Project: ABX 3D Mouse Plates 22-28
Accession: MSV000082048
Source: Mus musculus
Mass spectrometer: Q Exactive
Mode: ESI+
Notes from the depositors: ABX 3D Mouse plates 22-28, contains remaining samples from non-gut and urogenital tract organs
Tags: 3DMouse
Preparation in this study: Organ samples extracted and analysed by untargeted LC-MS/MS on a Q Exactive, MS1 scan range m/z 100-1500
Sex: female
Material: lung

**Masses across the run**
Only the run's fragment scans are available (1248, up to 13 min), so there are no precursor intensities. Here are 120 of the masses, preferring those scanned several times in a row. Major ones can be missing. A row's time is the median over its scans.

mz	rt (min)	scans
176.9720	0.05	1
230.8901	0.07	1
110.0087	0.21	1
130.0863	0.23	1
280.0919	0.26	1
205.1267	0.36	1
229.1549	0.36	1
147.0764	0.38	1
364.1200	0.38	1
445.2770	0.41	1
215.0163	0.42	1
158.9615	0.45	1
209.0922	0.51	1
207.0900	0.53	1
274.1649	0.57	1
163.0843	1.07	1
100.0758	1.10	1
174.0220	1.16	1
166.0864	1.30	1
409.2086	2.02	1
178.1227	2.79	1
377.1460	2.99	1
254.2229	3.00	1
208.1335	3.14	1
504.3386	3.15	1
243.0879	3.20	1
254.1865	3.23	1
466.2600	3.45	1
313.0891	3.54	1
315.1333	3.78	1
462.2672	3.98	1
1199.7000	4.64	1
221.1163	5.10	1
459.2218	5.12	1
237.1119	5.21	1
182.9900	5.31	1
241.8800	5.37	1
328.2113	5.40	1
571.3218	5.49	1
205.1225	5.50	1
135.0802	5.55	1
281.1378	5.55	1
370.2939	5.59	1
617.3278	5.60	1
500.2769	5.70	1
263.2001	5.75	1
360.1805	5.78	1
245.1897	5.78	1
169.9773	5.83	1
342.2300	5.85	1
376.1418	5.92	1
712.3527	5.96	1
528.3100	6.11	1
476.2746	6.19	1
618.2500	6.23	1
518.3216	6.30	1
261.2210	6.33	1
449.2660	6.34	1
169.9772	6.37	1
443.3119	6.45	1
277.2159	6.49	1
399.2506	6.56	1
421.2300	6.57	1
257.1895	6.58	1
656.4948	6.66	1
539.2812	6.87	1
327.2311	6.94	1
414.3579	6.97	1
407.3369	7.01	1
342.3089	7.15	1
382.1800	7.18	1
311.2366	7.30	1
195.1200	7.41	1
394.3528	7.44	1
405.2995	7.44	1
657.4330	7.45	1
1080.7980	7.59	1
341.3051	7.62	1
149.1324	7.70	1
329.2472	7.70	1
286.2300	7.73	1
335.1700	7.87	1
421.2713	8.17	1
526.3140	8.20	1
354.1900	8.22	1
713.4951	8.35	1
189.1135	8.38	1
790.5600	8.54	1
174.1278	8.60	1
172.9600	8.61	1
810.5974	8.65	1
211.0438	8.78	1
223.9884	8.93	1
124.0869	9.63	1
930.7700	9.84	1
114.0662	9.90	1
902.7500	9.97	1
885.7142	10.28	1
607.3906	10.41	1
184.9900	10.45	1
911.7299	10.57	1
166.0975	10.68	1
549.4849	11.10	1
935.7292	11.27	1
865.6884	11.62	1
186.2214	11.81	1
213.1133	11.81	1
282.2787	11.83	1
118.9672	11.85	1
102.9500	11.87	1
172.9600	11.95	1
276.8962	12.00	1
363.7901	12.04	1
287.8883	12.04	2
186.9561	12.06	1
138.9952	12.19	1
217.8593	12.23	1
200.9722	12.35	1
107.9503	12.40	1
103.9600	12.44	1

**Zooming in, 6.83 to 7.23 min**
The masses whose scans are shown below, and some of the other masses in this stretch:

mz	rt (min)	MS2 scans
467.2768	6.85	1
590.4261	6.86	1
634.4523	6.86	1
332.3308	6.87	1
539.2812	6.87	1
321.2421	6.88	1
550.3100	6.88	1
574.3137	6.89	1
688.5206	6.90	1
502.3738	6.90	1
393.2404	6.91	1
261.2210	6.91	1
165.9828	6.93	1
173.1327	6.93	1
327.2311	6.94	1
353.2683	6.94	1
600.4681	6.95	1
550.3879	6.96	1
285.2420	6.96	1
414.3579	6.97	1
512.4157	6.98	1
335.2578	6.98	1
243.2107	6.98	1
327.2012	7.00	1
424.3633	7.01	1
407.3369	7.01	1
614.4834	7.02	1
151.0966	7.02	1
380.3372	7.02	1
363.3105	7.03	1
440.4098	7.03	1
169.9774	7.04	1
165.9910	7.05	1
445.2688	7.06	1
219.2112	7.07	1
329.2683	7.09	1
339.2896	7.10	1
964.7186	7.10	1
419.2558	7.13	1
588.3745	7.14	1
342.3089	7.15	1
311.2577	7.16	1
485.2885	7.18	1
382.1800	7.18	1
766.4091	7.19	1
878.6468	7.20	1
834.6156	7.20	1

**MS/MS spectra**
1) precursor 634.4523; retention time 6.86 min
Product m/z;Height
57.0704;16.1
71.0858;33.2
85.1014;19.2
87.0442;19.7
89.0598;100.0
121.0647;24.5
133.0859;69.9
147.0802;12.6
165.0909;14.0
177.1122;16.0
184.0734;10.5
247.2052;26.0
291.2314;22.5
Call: Nonoxynol-9, C33H60O10, [M+NH4]+, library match (level 2). SMILES CCCCCCCCCc1ccc(OCCOCCOCCOCCOCCOCCOCCOCCOCCO)cc1. Belongs to Phenol ethers.
Peak assignments:
  57.0704 C4H9+
  71.0858 C5H11+
  85.1014 C6H13+
  87.0442 C4H7O2+
  89.0598 C4H9O2+
  121.0647 C8H9O+
  133.0859 C6H13O3+
  147.0802 C10H11O+
  165.0909 C10H13O2+
  177.1122 C8H17O4+
  247.2052 C17H27O+
  291.2314 C19H31O2+

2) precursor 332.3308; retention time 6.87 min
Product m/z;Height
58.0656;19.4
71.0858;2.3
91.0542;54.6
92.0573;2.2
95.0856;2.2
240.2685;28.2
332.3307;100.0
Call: Ion formula C23H42N+; adduct and structure open. Estimated probability 1.00. Class: Benzene and substituted derivatives.
Peak assignments:
  58.0656 C3H8N+
  71.0858 C5H11+
  91.0542 C7H7+
  95.0856 C7H11+
  240.2685 C16H34N+ (loss of C7H8)
  332.3307 C23H42N+ (precursor)

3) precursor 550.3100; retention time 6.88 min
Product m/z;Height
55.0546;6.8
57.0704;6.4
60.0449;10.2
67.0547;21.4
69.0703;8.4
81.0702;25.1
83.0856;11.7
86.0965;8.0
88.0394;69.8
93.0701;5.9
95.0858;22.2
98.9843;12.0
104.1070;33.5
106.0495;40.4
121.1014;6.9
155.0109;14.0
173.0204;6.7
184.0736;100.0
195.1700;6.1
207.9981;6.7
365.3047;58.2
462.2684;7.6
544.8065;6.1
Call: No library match. No confident formula. Fragments with one fitting formula: 121.1014 C9H13+, 106.0495 C3H8NO3+, 104.1070 C5H14NO+, 95.0858 C7H11+, 93.0701 C7H9+, 88.0394 C3H6NO2+, 86.0965 C5H12N+, 83.0856 C6H11+, 81.0702 C6H9+, 69.0703 C5H9+, 67.0547 C5H7+, 60.0449 C2H6NO+, 57.0704 C4H9+, 55.0546 C4H7+. Commonly read as 104.1070 (choline), though other structures fit.

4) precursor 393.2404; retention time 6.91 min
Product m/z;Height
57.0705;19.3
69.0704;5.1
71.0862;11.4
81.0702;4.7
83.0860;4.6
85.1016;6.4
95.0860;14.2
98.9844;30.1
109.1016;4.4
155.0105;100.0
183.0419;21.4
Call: Ion formula C19H38O6P+; adduct and structure open. Estimated probability 1.00. Class: Glycerophospholipids.
Peak assignments:
  57.0705 C4H9+
  69.0704 C5H9+
  71.0862 C5H11+
  81.0702 C6H9+
  83.0860 C6H11+
  85.1016 C6H13+
  95.0860 C7H11+
  98.9844 H4O4P+
  109.1016 C8H13+
  155.0105 C3H8O5P+
  183.0419 C5H12O5P+

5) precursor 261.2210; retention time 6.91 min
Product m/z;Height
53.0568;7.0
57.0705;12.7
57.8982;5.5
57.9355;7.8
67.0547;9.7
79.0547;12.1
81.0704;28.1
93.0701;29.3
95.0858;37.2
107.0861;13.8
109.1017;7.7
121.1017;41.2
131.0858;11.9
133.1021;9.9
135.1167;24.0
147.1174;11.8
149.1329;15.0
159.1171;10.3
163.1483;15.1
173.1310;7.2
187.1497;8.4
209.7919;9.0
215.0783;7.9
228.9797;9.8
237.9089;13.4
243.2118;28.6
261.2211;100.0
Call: Ion formula C18H29O+; adduct and structure open. Estimated probability 1.00.
Peak assignments:
  57.0705 C4H9+
  67.0547 C5H7+
  79.0547 C6H7+
  81.0704 C6H9+
  93.0701 C7H9+
  95.0858 C7H11+
  107.0861 C8H11+
  109.1017 C8H13+
  121.1017 C9H13+
  131.0858 C10H11+
  133.1021 C10H13+
  135.1167 C10H15+
  147.1174 C11H15+
  149.1329 C11H17+
  159.1171 C12H15+
  163.1483 C12H19+ (loss of C6H10O)
  243.2118 C18H27+ (loss of H2O)
  261.2211 C18H29O+ (precursor)

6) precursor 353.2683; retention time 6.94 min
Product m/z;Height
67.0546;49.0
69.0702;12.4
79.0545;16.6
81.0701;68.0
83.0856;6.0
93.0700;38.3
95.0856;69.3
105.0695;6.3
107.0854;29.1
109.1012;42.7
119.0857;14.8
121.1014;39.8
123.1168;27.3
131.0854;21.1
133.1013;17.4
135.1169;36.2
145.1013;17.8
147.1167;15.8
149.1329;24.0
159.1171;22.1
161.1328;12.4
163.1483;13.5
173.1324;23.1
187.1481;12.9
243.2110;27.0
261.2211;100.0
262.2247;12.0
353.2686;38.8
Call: Tentatively the lipid MG 18:3 (C21H36O4, [M+H]+). Estimated probability 0.57.
Peak assignments:
  67.0546 C5H7+
  69.0702 C5H9+
  79.0545 C6H7+
  81.0701 C6H9+
  83.0856 C6H11+
  93.0700 C7H9+
  95.0856 C7H11+
  105.0695 C8H9+
  107.0854 C8H11+
  109.1012 C8H13+
  119.0857 C9H11+
  121.1014 C9H13+
  123.1168 C9H15+
  131.0854 C10H11+
  133.1013 C10H13+
  135.1169 C10H15+
  145.1013 C11H13+
  147.1167 C11H15+
  149.1329 C11H17+
  159.1171 C12H15+
  161.1328 C12H17+
  163.1483 C12H19+
  173.1324 C13H17+
  187.1481 C14H19+
  243.2110 C18H27+
  261.2211 C18H29O+ (loss of C3H8O3)
  353.2686 C21H37O4+ (precursor)

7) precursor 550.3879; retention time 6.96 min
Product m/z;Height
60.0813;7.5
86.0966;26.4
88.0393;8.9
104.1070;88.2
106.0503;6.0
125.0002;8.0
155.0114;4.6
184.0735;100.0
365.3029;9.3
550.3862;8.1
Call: [M+H]+ of LPC 20:1, C28H56NO7P (rule-based lipid annotation). Double-bond position and branching are not determined.
Peak assignments:
  60.0813 C3H10N+
  86.0966 C5H12N+
  88.0393 C3H6NO2+
  104.1070 C5H14NO+
  106.0503 C3H8NO3+
  125.0002 C2H6O4P+
  155.0114 C3H8O5P+
  184.0735 C5H15NO4P+
  550.3862 C28H57NO7P+ (precursor)

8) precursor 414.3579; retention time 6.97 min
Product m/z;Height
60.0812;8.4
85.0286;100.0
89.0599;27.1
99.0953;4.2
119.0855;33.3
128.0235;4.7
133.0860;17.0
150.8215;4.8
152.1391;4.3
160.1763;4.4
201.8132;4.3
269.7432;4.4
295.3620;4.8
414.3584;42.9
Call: Ion formula C24H48NO4+; adduct and structure open. Estimated probability 0.99. Class: Fatty Acyls.
Peak assignments:
  60.0812 C3H10N+
  85.0286 C4H5O2+
  119.0855 C9H11+
  414.3584 C24H48NO4+ (precursor)

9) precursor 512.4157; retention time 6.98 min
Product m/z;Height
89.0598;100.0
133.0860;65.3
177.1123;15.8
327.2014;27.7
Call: C26H58NO8+; most likely C26H54O8 as [M+NH4]+. No structure assigned. Estimated probability 0.96. Class: Organooxygen compounds.
Peak assignments:
  89.0598 C4H9O2+
  133.0860 C6H13O3+
  177.1123 C8H17O4+
  327.2014 C14H31O8+

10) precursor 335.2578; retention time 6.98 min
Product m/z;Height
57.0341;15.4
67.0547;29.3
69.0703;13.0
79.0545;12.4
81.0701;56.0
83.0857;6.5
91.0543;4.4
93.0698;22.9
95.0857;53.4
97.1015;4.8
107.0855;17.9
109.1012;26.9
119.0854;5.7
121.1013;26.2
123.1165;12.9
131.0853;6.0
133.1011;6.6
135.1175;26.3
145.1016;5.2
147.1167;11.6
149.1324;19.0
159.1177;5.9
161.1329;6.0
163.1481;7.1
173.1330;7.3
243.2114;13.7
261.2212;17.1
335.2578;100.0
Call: Appears at about the same time as scan 6, and the two masses fit one molecule, C21H36O4, as [M+H]+ there and [M+H-H2O]+ here. That would make the ion C21H35O3+.
Peak assignments:
  57.0341 C3H5O+
  67.0547 C5H7+
  69.0703 C5H9+
  79.0545 C6H7+
  81.0701 C6H9+
  83.0857 C6H11+
  91.0543 C7H7+
  93.0698 C7H9+
  95.0857 C7H11+
  97.1015 C7H13+
  107.0855 C8H11+
  109.1012 C8H13+
  119.0854 C9H11+
  121.1013 C9H13+
  123.1165 C9H15+
  131.0853 C10H11+
  133.1011 C10H13+
  135.1175 C10H15+
  145.1016 C11H13+
  147.1167 C11H15+
  149.1324 C11H17+
  159.1177 C12H15+
  161.1329 C12H17+
  163.1481 C12H19+
  173.1330 C13H17+
  243.2114 C18H27+ (loss of C3H8O3)
  261.2212 C18H29O+ (loss of C3H6O2)
  335.2578 C21H35O3+ (precursor)

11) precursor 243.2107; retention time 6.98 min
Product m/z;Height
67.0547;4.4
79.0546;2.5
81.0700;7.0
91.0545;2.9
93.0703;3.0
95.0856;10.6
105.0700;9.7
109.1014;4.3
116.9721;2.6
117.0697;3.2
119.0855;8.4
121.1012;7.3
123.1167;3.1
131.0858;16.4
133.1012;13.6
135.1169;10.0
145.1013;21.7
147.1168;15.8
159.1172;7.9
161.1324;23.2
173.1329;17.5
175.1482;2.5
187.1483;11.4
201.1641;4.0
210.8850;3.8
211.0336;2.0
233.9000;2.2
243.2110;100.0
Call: Ion formula C18H27+; adduct and structure open. Estimated probability 1.00.
Peak assignments:
  67.0547 C5H7+
  79.0546 C6H7+
  81.0700 C6H9+
  91.0545 C7H7+
  93.0703 C7H9+
  95.0856 C7H11+
  105.0700 C8H9+
  109.1014 C8H13+
  117.0697 C9H9+
  119.0855 C9H11+
  121.1012 C9H13+
  123.1167 C9H15+
  131.0858 C10H11+
  133.1012 C10H13+
  135.1169 C10H15+
  145.1013 C11H13+ (loss of C7H14)
  147.1168 C11H15+ (loss of C7H12)
  159.1172 C12H15+ (loss of C6H12)
  161.1324 C12H17+ (loss of C6H10)
  173.1329 C13H17+ (loss of C5H10)
  175.1482 C13H19+ (loss of C5H8)
  187.1483 C14H19+ (loss of C4H8)
  201.1641 C15H21+ (loss of C3H6)
  243.2110 C18H27+ (precursor)

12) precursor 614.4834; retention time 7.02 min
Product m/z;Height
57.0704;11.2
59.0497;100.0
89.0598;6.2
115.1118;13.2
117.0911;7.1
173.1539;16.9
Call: C31H68NO10+; most likely C31H64O10 as [M+NH4]+. No structure assigned. Estimated probability 0.95. Class: Organooxygen compounds.
Possible structures for C31H64O10 [M+NH4]+ (probability):
  CCCCOCC(C)OCC(C)OCC(C)OCC(C)OCC(C)OCC(C)OCC(C)OCC(C)OCC(C)O: 0.46
  CCCCOC(C)COC(C)COC(C)COC(C)COC(C)COC(C)COC(C)COC(C)COC(C)CO: 0.09
  something else: 0.45
Peak assignments:
  57.0704 C4H9+
  59.0497 C3H7O+
  89.0598 C4H9O2+
  115.1118 C7H15O+
  117.0911 C6H13O2+
  173.1539 C10H21O2+

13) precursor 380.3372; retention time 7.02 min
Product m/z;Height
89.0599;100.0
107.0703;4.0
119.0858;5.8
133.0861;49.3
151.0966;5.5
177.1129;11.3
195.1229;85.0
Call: Tentatively 3,6,9,12-Tetraoxatetracosan-1-ol, CCCCCCCCCCCCOCCOCCOCCOCCO or a related isomer (C20H42O5, [M+NH4]+). Estimated probability 0.69. Class: Organooxygen compounds.
Peak assignments:
  107.0703 C4H11O3+
  119.0858 C9H11+
  151.0966 C6H15O4+
  195.1229 C8H19O5+

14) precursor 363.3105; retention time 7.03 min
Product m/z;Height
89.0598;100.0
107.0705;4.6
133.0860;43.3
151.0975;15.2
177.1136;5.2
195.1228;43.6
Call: Elutes with scan 13, and the two masses fit one molecule, C20H42O5, as [M+NH4]+ there and [M+H]+ here. So this ion is probably C20H43O5+.
Peak assignments:
  107.0705 C4H11O3+
  151.0975 C6H15O4+
  195.1228 C8H19O5+

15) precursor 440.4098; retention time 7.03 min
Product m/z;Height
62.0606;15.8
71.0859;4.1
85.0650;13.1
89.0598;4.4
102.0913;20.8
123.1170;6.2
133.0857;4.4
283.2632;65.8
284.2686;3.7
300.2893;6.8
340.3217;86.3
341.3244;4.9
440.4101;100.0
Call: C27H54NO3+; most likely C27H53NO3 as [M+H]+. No structure assigned. Estimated probability 0.96. Class: Fatty Acyls.
Possible structures for C27H53NO3 [M+H]+ (probability):
  CCCCCCCCCCCCCCCC(=O)OCCN1C(C)(C)CC(O)CC1(C)C (in silico): 0.20
  something else: 0.80
Peak assignments:
  62.0606 C2H8NO+
  71.0859 C5H11+
  85.0650 C5H9O+
  102.0913 C5H12NO+
  123.1170 C9H15+
  283.2632 C18H35O2+
  300.2893 C18H38NO2+
  340.3217 C21H42NO2+
  440.4101 C27H54NO3+ (precursor)

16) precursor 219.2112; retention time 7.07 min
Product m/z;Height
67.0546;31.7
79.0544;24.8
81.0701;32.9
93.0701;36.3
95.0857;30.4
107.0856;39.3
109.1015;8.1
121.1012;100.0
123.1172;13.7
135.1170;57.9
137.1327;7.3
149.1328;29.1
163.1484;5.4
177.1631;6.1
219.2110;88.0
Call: Ion formula C16H27+; adduct and structure open. May be an in-source fragment. Estimated probability 1.00.
Peak assignments:
  67.0546 C5H7+
  79.0544 C6H7+
  81.0701 C6H9+
  93.0701 C7H9+
  95.0857 C7H11+
  107.0856 C8H11+
  109.1015 C8H13+
  121.1012 C9H13+ (loss of C7H14)
  123.1172 C9H15+ (loss of C7H12)
  135.1170 C10H15+ (loss of C6H12)
  137.1327 C10H17+ (loss of C6H10)
  149.1328 C11H17+ (loss of C5H10)
  163.1484 C12H19+ (loss of C4H8)
  177.1631 C13H21+ (loss of C3H6)
  219.2110 C16H27+ (precursor)

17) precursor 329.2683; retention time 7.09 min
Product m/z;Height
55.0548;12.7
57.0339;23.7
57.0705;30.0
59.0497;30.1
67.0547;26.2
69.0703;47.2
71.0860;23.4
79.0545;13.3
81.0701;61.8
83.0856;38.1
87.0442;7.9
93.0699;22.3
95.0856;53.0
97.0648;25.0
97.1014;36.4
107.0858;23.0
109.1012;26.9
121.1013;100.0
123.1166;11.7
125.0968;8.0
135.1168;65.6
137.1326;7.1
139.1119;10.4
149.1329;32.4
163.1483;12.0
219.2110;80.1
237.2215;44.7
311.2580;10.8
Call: C19H37O4+; most likely C19H36O4 as [M+H]+. No structure assigned. Estimated probability 0.95. Class: Glycerolipids.
Peak assignments:
  55.0548 C4H7+
  57.0339 C3H5O+
  57.0705 C4H9+
  59.0497 C3H7O+
  67.0547 C5H7+
  69.0703 C5H9+
  71.0860 C5H11+
  79.0545 C6H7+
  81.0701 C6H9+
  83.0856 C6H11+
  87.0442 C4H7O2+
  93.0699 C7H9+
  95.0856 C7H11+
  97.0648 C6H9O+
  97.1014 C7H13+
  107.0858 C8H11+
  109.1012 C8H13+
  121.1013 C9H13+
  123.1166 C9H15+
  125.0968 C8H13O+
  135.1168 C10H15+
  137.1326 C10H17+
  139.1119 C9H15O+
  149.1329 C11H17+
  163.1483 C12H19+
  219.2110 C16H27+
  237.2215 C16H29O+ (loss of C3H8O3)
  311.2580 C19H35O3+ (loss of H2O)

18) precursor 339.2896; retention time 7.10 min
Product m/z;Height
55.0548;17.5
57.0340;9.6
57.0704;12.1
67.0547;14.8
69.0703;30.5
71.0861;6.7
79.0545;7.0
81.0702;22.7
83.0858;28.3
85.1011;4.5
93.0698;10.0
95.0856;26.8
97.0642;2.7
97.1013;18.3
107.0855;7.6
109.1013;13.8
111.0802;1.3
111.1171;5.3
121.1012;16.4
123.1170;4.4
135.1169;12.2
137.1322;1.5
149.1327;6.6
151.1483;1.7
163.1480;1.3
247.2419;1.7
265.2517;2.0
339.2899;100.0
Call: Ion formula C21H39O3+; adduct and structure open. Estimated probability 1.00. Class: Glycerolipids.
Peak assignments:
  55.0548 C4H7+
  57.0340 C3H5O+
  57.0704 C4H9+
  67.0547 C5H7+
  69.0703 C5H9+
  71.0861 C5H11+
  79.0545 C6H7+
  81.0702 C6H9+
  83.0858 C6H11+
  85.1011 C6H13+
  93.0698 C7H9+
  95.0856 C7H11+
  97.0642 C6H9O+
  97.1013 C7H13+
  107.0855 C8H11+
  109.1013 C8H13+
  111.0802 C7H11O+
  111.1171 C8H15+
  121.1012 C9H13+
  123.1170 C9H15+
  135.1169 C10H15+
  137.1322 C10H17+
  149.1327 C11H17+
  151.1483 C11H19+
  163.1480 C12H19+
  247.2419 C18H31+ (loss of C3H8O3)
  265.2517 C18H33O+ (loss of C3H6O2)
  339.2899 C21H39O3+ (precursor)

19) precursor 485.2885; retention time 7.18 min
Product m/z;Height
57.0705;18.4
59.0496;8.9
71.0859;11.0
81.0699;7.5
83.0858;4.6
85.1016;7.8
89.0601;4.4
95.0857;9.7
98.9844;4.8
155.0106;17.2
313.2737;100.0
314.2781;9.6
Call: Level 3: C22H45O9P | [M+H]+ | LPG 16:0 or isomer. Class: lysophosphatidylglycerol.
Peak assignments:
  155.0106 C3H8O5P+
  313.2737 C19H37O3+

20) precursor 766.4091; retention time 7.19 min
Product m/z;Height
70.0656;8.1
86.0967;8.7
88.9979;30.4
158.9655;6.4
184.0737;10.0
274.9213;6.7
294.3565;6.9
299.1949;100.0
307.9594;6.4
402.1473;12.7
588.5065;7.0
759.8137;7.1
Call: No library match. No confident formula. Fragments with one fitting formula: 86.0967 C5H12N+, 70.0656 C4H8N+.

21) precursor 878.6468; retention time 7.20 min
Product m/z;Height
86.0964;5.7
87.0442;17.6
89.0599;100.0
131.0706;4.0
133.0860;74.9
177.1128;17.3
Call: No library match. No confident formula. Fragments with one fitting formula: 133.0860 C6H13O3+, 89.0599 C4H9O2+, 87.0442 C4H7O2+, 86.0964 C5H12N+. Commonly read as 133.0860 (polyethylene glycol unit), 89.0599 (polyethylene glycol unit), though other structures fit.

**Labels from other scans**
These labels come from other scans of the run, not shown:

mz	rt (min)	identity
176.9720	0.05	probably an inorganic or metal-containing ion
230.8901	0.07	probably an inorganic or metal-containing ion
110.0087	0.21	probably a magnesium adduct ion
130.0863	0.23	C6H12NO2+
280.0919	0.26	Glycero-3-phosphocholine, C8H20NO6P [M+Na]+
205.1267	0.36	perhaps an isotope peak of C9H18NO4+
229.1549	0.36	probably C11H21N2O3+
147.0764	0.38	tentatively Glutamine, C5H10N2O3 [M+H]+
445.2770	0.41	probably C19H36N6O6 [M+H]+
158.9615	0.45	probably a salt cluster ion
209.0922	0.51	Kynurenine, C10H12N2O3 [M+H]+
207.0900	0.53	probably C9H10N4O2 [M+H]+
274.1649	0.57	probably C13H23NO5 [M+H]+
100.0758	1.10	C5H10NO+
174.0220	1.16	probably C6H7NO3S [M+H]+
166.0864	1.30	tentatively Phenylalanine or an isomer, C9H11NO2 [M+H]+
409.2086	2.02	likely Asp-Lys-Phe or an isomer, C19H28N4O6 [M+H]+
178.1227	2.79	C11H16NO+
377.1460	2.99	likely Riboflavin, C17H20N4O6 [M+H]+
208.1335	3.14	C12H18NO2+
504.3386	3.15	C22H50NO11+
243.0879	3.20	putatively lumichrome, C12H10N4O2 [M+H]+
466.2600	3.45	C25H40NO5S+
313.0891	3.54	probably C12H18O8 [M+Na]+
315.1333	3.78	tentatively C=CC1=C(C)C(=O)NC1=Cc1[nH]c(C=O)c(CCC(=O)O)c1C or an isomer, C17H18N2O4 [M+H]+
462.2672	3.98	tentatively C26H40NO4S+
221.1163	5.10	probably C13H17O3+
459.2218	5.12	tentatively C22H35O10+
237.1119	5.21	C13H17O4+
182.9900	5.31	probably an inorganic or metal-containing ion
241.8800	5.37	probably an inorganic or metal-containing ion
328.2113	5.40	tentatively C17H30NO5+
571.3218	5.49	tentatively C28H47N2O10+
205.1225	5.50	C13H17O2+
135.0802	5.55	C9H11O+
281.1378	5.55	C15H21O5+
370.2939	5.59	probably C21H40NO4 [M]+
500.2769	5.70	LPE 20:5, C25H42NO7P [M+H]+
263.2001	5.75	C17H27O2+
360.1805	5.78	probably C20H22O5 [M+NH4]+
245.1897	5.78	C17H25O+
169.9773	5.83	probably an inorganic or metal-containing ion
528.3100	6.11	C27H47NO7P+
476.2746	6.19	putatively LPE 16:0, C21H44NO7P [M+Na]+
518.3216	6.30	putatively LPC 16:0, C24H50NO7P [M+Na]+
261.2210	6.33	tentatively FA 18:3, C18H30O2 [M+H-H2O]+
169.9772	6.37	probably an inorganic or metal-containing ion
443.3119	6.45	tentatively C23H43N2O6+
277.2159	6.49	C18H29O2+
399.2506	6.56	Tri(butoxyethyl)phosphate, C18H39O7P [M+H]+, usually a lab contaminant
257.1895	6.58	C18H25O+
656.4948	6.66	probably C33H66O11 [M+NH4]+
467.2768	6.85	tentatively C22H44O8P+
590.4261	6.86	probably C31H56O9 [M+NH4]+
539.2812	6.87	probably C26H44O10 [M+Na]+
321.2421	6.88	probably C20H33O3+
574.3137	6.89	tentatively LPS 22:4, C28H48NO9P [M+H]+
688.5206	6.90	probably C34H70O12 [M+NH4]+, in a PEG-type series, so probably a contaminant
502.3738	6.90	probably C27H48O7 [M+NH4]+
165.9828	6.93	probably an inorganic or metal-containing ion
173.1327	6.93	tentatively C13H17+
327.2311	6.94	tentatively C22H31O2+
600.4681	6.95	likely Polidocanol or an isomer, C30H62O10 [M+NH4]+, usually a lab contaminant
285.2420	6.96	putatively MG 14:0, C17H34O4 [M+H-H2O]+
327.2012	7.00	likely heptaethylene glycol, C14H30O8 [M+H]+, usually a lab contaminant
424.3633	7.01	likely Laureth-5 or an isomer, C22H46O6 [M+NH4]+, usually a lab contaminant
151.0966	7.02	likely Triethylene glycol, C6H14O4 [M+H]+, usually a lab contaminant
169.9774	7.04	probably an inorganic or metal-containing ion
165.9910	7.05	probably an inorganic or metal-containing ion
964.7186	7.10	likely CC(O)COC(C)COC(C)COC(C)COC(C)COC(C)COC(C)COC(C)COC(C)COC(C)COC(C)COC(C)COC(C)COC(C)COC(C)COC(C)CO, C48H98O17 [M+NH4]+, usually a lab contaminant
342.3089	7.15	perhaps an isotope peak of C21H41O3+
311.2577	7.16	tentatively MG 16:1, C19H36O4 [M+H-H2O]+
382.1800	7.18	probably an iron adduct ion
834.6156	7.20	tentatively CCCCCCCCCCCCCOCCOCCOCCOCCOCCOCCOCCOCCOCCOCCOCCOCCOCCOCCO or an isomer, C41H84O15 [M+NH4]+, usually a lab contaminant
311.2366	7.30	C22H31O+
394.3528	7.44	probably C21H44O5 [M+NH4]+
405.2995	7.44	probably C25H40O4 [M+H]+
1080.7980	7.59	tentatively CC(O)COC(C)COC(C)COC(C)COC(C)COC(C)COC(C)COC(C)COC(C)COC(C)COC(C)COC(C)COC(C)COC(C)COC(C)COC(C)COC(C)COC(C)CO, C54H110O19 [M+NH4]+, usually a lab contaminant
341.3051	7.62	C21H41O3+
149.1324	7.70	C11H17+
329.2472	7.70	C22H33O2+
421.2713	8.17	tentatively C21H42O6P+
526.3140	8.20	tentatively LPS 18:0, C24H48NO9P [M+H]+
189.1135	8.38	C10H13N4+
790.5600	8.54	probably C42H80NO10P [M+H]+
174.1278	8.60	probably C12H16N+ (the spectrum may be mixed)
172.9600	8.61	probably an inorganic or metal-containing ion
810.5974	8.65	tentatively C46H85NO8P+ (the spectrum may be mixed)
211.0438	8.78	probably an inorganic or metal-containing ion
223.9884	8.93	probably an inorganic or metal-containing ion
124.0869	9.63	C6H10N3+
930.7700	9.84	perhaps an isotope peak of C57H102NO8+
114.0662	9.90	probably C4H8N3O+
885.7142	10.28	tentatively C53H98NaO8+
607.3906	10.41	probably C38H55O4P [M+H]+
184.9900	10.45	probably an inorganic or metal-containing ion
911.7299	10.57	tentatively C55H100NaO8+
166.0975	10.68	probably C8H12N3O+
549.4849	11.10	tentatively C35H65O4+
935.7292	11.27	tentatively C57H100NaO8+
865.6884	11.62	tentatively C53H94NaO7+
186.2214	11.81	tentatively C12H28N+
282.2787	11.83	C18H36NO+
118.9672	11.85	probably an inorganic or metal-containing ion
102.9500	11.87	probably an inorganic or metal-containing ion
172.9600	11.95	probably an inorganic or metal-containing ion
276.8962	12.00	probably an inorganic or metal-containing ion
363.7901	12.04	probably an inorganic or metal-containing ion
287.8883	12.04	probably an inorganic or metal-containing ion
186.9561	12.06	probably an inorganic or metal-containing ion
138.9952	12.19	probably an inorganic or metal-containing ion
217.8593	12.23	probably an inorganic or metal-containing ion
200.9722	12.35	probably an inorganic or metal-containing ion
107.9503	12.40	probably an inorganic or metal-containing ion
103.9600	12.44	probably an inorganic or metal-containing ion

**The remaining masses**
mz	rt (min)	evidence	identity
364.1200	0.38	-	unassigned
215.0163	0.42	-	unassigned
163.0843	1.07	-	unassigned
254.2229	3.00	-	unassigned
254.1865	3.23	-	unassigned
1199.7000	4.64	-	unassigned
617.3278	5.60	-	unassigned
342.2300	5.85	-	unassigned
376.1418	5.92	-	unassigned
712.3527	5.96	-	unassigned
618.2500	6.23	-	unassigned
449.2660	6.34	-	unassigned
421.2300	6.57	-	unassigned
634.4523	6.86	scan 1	putatively Nonoxynol-9, C33H60O10 [M+NH4]+, usually a lab contaminant
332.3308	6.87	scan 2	C23H42N+
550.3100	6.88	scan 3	unassigned
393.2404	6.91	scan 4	C19H38O6P+
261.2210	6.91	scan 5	C18H29O+
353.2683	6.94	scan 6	tentatively MG 18:3, C21H36O4 [M+H]+
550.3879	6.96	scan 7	LPC 20:1, C28H56NO7P [M+H]+
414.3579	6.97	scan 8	C24H48NO4+
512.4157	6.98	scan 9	probably C26H54O8 [M+NH4]+, in a PEG-type series, so probably a contaminant
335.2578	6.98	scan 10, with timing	probably [M+H-H2O]+ of the molecule that gives 353.2683 (tentatively MG 18:3)
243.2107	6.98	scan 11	C18H27+
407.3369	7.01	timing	probably [M+H]+ of the molecule that gives 424.3633 (likely Laureth-5 or an isomer), usually a lab contaminant
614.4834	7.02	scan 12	probably C31H64O10 [M+NH4]+
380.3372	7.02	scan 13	tentatively 3,6,9,12-Tetraoxatetracosan-1-ol or an isomer, C20H42O5 [M+NH4]+, usually a lab contaminant
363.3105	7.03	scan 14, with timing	probably [M+H]+ of the molecule that gives 380.3372 (tentatively 3,6,9,12-Tetraoxatetracosan-1-ol or an isomer), usually a lab contaminant
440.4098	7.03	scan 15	probably C27H53NO3 [M+H]+
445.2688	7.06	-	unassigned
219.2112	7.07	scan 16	C16H27+
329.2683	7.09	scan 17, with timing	probably [M+H]+ of the molecule that gives 311.2577 (tentatively MG 16:1)
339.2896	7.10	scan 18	C21H39O3+
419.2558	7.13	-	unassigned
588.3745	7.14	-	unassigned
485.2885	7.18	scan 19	tentatively LPG 16:0 or an isomer, C22H45O9P [M+H]+
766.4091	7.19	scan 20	unassigned
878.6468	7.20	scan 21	unassigned
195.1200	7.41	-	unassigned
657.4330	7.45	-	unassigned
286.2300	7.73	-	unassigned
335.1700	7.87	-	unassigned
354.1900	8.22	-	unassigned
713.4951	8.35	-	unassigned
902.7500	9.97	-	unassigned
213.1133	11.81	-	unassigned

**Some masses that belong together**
- At 6.94 min, 2 masses probably come from one molecule, tentatively MG 18:3 (C21H36O4): 353.2683 [M+H]+ and 335.2578 [M+H-H2O]+.
- At 7.01 min, 2 masses probably come from one molecule, likely Laureth-5 or an isomer (C22H46O6), usually a lab contaminant: 424.3633 [M+NH4]+ and 407.3369 [M+H]+.
- At 7.02 min, 2 masses probably come from one molecule, tentatively 3,6,9,12-Tetraoxatetracosan-1-ol or an isomer (C20H42O5), usually a lab contaminant: 380.3372 [M+NH4]+ and 363.3105 [M+H]+.
- At 7.16 min, 2 masses probably come from one molecule, tentatively MG 16:1 (C19H36O4): 311.2577 [M+H-H2O]+ and 329.2683 [M+H]+.